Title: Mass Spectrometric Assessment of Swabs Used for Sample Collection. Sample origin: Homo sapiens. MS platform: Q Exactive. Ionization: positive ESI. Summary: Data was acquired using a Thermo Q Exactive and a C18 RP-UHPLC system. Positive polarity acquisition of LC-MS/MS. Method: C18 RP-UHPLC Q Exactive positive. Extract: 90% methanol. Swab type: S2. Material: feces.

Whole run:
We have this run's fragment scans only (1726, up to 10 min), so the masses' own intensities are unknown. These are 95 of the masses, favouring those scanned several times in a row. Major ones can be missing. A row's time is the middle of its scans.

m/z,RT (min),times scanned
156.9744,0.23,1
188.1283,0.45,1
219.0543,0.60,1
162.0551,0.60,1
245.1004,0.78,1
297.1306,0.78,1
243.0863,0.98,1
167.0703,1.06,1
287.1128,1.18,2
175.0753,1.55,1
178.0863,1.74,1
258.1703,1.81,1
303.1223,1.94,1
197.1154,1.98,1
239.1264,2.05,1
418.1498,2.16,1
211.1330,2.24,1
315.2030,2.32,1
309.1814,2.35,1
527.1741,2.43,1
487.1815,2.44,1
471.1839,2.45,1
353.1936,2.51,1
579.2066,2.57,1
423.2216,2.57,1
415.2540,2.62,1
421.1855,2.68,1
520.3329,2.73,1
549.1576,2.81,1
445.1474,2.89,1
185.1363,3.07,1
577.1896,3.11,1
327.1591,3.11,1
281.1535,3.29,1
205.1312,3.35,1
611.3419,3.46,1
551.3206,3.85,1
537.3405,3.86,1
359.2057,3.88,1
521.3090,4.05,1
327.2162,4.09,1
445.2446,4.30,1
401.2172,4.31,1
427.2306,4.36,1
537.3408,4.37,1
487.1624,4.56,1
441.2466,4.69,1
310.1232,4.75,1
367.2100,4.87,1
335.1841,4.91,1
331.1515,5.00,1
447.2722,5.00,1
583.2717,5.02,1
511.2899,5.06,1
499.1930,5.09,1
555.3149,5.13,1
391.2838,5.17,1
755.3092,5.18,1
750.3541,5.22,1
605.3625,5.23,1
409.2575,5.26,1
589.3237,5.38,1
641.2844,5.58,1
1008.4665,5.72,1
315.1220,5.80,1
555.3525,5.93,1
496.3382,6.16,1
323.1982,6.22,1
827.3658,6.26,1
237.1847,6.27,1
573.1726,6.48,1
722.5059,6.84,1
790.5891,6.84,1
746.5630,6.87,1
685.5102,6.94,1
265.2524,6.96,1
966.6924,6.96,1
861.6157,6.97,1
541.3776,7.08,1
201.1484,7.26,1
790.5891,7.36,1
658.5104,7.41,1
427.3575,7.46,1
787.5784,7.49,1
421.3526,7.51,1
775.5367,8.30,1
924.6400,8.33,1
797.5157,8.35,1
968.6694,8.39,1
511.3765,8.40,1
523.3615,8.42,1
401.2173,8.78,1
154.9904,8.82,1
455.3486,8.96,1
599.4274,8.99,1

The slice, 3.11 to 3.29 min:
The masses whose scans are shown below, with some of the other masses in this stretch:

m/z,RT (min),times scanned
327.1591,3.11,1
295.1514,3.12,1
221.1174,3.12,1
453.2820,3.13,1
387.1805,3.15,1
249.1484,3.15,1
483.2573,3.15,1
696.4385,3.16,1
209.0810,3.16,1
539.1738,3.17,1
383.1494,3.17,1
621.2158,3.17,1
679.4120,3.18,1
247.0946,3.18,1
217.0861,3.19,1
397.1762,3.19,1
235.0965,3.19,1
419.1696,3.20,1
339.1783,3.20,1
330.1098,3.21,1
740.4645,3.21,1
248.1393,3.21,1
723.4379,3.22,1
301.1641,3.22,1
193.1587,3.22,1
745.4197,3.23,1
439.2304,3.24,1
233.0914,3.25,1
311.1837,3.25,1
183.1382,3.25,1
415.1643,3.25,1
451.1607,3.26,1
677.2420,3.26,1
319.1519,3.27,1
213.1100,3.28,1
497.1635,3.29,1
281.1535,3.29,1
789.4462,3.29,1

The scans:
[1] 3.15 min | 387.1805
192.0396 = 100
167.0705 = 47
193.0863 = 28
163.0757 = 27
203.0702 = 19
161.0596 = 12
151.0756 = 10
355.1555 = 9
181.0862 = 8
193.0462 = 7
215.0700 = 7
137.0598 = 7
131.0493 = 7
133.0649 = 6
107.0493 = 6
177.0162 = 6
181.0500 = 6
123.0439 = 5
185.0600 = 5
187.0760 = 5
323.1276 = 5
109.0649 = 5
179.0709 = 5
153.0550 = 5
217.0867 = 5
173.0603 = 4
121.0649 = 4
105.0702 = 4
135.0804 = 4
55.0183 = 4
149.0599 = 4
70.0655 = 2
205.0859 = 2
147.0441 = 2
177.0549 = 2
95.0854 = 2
Fragments: 193.0863 C11H13O3+, 167.0705 C9H11O3+, 163.0757 C10H11O2+. Best ion formula, uncertain: C22H27O6+. (p = 0.63)

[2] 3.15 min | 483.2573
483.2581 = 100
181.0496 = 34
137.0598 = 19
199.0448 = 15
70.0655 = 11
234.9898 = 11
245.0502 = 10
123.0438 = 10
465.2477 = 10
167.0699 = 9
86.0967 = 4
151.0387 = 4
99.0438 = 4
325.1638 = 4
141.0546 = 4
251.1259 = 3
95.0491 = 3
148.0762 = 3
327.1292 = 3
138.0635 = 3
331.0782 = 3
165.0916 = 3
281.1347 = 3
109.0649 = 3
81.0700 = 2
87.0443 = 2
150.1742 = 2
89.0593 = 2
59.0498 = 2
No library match. No formula scored well. Precursor loses H2O to 465.2477. Low-mass fragments fit 109.0649 C7H9O+, 95.0491 C6H7O+, 86.0967 C5H12N+, 81.0700 C6H9+, 70.0655 C4H8N+. Often a marker: 70.0655 (proline immonium); isomers are possible.

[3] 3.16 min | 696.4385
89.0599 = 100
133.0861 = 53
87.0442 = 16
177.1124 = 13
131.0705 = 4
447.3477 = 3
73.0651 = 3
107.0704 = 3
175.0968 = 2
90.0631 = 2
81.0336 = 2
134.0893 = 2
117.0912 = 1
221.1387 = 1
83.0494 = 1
Assigned ions: 133.0861 C6H13O3+, 89.0599 C4H9O2+. Likely HO-PEG15-OH, OCCOCCOCCOCCOCCOCCOCCOCCOCCOCCOCCOCCOCCOCCOCCO (C30H62O16, [M+NH4]+). (p = 0.74). Likely class: Organooxygen compounds.
Chance of each structure for C30H62O16 [M+NH4]+: HO-PEG15-OH, OCCOCCOCCOCCOCCOCCOCCOCCOCCOCCOCCOCCOCCOCCOCCO: 74%; something else: 26%

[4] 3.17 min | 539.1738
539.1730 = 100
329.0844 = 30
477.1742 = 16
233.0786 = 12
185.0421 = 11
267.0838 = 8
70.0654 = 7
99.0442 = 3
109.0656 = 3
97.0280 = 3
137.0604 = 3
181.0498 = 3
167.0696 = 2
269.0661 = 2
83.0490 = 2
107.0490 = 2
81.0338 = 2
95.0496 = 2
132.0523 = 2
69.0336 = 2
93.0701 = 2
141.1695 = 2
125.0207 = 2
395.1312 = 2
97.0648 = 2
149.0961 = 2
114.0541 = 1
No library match. No formula scored well. Low-mass fragments fit 137.0604 C8H9O2+, 109.0656 C7H9O+, 99.0442 C5H7O2+, 81.0338 C5H5O+, 70.0654 C4H8N+. Often a marker: 70.0654 (proline immonium); isomers are possible.

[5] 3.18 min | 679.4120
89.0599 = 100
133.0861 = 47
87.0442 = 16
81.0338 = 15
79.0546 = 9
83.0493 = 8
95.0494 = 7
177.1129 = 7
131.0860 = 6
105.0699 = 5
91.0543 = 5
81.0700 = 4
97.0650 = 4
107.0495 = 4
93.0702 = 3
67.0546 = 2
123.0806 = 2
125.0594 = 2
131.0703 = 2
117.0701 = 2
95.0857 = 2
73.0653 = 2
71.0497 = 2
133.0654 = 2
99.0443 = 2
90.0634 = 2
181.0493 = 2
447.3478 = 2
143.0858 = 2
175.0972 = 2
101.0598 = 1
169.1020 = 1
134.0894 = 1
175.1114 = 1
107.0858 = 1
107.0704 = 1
Elutes with scan 3, and the two masses fit one molecule, C30H62O16, as [M+NH4]+ there and [M+H]+ here. Assigned product ions: 133.0861 C6H13O3+, 89.0599 C4H9O2+, 87.0442 C4H7O2+, 83.0493 C5H7O+, 81.0338 C5H5O+, 79.0546 C6H7+. [M+H]+ of C30H62O16; best candidate, uncertain: HO-PEG15-OH, OCCOCCOCCOCCOCCOCCOCCOCCOCCOCCOCCOCCOCCOCCOCCO. (p = 0.56).
Chance of each structure for C30H62O16 [M+H]+: HO-PEG15-OH, OCCOCCOCCOCCOCCOCCOCCOCCOCCOCCOCCOCCOCCOCCOCCO: 56%; something else: 44%

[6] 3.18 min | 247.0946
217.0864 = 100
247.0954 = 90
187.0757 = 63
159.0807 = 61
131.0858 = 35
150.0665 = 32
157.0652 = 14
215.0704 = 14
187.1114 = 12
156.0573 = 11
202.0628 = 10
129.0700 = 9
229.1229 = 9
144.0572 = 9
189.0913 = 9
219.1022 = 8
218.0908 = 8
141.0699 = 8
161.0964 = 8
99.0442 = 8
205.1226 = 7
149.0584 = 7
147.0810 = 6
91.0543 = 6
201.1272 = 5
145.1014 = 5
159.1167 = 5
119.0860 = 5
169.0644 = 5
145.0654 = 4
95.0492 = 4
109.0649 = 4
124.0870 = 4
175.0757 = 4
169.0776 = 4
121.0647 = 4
Likely formula C12H16O4 ([M+Na]+, ion C12H16NaO4+). Another ion of the same compound would help confirm this. (p = 0.72)

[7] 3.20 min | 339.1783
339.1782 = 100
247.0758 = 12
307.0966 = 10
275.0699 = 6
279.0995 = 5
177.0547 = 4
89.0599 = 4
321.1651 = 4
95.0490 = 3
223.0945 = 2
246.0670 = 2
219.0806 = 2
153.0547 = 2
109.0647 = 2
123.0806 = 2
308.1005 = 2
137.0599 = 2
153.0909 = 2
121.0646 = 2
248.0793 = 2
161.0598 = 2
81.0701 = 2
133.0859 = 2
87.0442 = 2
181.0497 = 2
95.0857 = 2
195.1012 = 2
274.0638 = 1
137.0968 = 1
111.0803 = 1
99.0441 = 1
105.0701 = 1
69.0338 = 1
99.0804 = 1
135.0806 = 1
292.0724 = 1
Best ion formula, uncertain: C16H28NaO6+. This scan alone may not settle the call.

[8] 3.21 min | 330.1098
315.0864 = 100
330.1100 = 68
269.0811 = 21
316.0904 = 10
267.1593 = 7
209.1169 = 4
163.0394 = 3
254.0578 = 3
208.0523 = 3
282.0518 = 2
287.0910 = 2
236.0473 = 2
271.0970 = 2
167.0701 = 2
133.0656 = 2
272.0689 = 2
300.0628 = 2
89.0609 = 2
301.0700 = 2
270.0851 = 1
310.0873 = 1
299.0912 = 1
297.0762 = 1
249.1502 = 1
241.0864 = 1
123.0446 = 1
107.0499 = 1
Reads as metal adduct ion. (p = 0.59)

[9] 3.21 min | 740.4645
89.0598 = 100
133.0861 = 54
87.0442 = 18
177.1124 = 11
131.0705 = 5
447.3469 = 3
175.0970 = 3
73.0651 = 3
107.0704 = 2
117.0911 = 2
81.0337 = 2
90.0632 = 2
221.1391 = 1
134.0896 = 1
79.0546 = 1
Likely HO-PEG16-OH, OCCOCCOCCOCCOCCOCCOCCOCCOCCOCCOCCOCCOCCOCCOCCOCCO (C32H66O17, [M+NH4]+). (p = 0.84). Likely class: Organooxygen compounds.
Chance of each structure for C32H66O17 [M+NH4]+: HO-PEG16-OH, OCCOCCOCCOCCOCCOCCOCCOCCOCCOCCOCCOCCOCCOCCOCCOCCO: 84%; something else: 16%

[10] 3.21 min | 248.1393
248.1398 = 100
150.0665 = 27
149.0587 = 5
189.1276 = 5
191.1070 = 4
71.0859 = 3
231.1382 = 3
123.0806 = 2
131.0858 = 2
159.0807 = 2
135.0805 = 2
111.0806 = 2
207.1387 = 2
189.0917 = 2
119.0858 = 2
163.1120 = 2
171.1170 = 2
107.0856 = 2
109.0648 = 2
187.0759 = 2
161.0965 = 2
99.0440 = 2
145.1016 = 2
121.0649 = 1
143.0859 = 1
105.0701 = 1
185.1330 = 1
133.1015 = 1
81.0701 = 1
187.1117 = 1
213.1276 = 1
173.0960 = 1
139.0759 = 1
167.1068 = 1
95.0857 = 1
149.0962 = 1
Fragment formulas: 191.1070 C12H15O2+, 150.0665 C7H8N3O+, 123.0806 C8H11O+, 71.0859 C5H11+. [M+H]+ of C13H17N3O2; best candidate, uncertain: 3,N4-4-Oxo-(2E)-nonenal-cytosine, CCCCCC(=O)Cc1cnc2cc[nH]c(=O)n12. (p = 0.50).
Chance of each structure for C13H17N3O2 [M+H]+: 3,N4-4-Oxo-(2E)-nonenal-cytosine, CCCCCC(=O)Cc1cnc2cc[nH]c(=O)n12: 50%; N-(2-oxo-1,3-dihydrobenzimidazol-5-yl)hexanamide, CCCCCC(=O)Nc1ccc2[nH]c(=O)[nH]c2c1: 5%; something else: 45%

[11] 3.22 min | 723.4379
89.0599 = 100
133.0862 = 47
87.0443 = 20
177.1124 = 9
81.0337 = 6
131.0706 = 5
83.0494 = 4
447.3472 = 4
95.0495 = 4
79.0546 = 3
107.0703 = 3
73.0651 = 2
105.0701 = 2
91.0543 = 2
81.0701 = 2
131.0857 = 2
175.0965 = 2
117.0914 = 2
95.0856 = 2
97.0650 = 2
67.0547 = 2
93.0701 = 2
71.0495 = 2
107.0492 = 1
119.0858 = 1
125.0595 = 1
Appears at about the same time as scan 9, and the two masses fit one molecule, C32H66O17, as [M+NH4]+ there and [M+H]+ here. That would make the ion C32H67O17+.

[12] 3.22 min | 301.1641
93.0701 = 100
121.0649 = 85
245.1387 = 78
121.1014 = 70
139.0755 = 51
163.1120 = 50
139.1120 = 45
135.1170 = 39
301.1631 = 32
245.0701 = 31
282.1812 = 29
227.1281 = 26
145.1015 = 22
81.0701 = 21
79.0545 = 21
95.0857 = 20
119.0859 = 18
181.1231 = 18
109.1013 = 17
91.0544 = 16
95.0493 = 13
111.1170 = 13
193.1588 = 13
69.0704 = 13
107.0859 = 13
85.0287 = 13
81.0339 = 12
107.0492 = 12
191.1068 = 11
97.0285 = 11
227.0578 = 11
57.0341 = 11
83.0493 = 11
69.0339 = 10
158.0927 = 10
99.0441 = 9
Assigned product ions: 121.0649 C8H9O+, 93.0701 C7H9+. Best ion formula, uncertain: C15H25O6+. (p = 0.77)

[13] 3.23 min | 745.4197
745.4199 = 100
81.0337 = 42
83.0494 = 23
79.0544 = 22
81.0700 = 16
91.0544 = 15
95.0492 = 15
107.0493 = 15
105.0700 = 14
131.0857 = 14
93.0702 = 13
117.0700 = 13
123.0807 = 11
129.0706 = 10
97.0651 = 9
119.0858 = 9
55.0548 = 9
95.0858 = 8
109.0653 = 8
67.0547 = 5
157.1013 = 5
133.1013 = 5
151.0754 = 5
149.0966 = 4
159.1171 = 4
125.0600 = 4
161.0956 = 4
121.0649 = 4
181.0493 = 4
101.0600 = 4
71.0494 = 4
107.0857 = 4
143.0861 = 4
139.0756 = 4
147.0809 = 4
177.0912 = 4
Elutes with scan 9, and the two masses fit one molecule, C32H66O17, as [M+NH4]+ there and [M+Na]+ here. Likely HO-PEG16-OH, OCCOCCOCCOCCOCCOCCOCCOCCOCCOCCOCCOCCOCCOCCOCCOCCO (C32H66O17, [M+Na]+). (p = 0.78) Likely class: Organooxygen compounds. Another ion of the same compound would help confirm this.

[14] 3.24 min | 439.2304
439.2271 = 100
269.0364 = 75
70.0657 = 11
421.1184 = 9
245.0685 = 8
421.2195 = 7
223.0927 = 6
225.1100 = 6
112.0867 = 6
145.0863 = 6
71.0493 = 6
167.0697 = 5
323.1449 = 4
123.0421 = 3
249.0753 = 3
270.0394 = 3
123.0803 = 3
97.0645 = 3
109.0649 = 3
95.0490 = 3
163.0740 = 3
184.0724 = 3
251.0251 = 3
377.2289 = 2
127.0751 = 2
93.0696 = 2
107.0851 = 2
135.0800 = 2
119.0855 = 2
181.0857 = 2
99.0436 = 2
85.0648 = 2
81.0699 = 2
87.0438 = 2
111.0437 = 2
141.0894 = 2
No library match. No formula scored well. Low-mass fragments fit 145.0863 C7H13O3+, 112.0867 C5H10N3+, 71.0493 C4H7O+, 70.0657 C4H8N+.

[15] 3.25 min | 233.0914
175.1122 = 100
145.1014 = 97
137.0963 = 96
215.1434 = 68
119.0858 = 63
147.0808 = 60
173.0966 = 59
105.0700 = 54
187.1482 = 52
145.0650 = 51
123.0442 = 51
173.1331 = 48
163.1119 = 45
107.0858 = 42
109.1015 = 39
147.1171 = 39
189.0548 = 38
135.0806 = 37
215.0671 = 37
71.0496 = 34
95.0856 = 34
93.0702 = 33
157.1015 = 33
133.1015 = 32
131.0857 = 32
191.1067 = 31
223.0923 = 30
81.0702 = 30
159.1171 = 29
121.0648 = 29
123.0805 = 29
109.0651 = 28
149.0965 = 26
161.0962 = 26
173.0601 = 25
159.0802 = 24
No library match. No formula scored well. Low-mass fragments fit 137.0963 C9H13O+, 123.0442 C7H7O2+, 119.0858 C9H11+, 107.0858 C8H11+, 105.0700 C8H9+.

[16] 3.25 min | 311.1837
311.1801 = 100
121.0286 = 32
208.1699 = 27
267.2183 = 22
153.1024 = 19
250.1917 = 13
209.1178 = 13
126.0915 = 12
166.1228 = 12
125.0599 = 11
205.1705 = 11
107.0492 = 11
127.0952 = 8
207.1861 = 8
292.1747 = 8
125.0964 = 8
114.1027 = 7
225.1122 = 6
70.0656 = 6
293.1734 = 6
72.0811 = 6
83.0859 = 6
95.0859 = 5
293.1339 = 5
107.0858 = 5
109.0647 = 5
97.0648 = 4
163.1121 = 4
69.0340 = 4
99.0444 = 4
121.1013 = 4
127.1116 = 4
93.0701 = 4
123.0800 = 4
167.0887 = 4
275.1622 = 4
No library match. No formula scored well. Precursor loses H2O to 293.1734, 2 H2O to 275.1622. Low-mass fragments fit 166.1228 C10H16NO+, 153.1024 C8H13N2O+, 126.0915 C7H12NO+, 125.0599 C7H9O2+, 107.0492 C7H7O+.

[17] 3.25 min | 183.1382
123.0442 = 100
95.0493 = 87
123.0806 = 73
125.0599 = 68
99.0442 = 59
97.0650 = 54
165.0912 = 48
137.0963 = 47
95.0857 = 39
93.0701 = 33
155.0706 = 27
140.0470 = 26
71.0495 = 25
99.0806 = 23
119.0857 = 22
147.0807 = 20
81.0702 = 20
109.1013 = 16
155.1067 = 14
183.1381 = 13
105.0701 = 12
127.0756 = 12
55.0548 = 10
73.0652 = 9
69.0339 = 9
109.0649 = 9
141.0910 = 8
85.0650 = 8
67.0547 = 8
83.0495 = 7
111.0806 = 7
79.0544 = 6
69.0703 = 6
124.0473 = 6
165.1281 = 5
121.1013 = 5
Fragments: 125.0599 C7H9O2+, 123.0806 C8H11O+, 95.0493 C6H7O+. Composition C11H19O2+; not identified further. (p = 1.00)

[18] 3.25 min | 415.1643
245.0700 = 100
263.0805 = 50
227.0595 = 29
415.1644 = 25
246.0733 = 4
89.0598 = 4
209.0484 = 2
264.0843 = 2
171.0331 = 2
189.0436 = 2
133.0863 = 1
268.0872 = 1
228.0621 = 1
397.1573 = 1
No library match. Formula candidates: C17H27N4O6S+ 0.23.

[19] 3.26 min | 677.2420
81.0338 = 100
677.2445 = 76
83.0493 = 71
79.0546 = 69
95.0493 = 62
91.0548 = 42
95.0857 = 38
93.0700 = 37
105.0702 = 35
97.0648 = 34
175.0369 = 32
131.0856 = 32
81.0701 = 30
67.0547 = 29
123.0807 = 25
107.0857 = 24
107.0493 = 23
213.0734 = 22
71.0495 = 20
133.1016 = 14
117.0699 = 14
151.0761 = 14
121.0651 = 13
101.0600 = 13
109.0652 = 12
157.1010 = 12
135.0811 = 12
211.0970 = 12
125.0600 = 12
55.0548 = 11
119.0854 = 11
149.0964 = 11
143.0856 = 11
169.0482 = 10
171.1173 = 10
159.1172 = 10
Assigned ions: 95.0857 C7H11+, 95.0493 C6H7O+, 91.0548 C7H7+, 83.0493 C5H7O+, 81.0338 C5H5O+, 79.0546 C6H7+. Likely formula C31H42O15 ([M+Na]+, ion C31H42NaO15+). (p = 0.79)

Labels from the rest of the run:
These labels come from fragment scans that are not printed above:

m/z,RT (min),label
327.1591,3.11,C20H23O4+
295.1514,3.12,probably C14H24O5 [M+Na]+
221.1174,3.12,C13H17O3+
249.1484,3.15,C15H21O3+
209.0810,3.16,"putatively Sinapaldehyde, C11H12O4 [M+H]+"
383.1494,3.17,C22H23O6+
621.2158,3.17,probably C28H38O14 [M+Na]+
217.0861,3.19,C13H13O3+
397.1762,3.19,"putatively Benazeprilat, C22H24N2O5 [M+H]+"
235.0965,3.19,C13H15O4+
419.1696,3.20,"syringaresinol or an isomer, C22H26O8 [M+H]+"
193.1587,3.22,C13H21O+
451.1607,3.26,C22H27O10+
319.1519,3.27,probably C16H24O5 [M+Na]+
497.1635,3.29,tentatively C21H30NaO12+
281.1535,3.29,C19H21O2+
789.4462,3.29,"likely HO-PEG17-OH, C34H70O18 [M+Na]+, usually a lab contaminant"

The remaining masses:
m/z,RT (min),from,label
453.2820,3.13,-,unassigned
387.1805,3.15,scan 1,tentatively C22H27O6+
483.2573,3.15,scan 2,unassigned
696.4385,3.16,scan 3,"likely HO-PEG15-OH, C30H62O16 [M+NH4]+, usually a lab contaminant"
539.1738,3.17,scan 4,unassigned
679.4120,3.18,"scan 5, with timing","probably [M+H]+ of the molecule that gives 696.4385 (likely HO-PEG15-OH), usually a lab contaminant"
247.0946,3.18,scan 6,probably C12H16O4 [M+Na]+
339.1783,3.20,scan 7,tentatively C16H28NaO6+
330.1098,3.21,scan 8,probably a metal adduct ion
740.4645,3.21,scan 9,"likely HO-PEG16-OH, C32H66O17 [M+NH4]+, usually a lab contaminant"
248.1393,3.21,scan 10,"tentatively 3,N4-4-Oxo-(2E)-nonenal-cytosine, C13H17N3O2 [M+H]+"
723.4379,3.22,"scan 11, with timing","probably [M+H]+ of the molecule that gives 740.4645 (likely HO-PEG16-OH), usually a lab contaminant"
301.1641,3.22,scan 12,tentatively C15H25O6+
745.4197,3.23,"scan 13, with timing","probably [M+Na]+ of the molecule that gives 740.4645 (likely HO-PEG16-OH), usually a lab contaminant"
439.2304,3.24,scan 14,unassigned
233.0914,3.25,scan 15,unassigned
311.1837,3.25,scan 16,unassigned
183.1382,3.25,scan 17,C11H19O2+
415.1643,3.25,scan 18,unassigned
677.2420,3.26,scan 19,probably C31H42O15 [M+Na]+
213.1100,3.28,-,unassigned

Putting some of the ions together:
- At 3.16 min, 2 masses probably come from one molecule, likely HO-PEG15-OH (C30H62O16), usually a lab contaminant: 696.4385 [M+NH4]+ and 679.4120 [M+H]+.
- At 3.21 min, 3 masses probably come from one molecule, likely HO-PEG16-OH (C32H66O17), usually a lab contaminant: 740.4645 [M+NH4]+, 723.4379 [M+H]+ and 745.4197 [M+Na]+.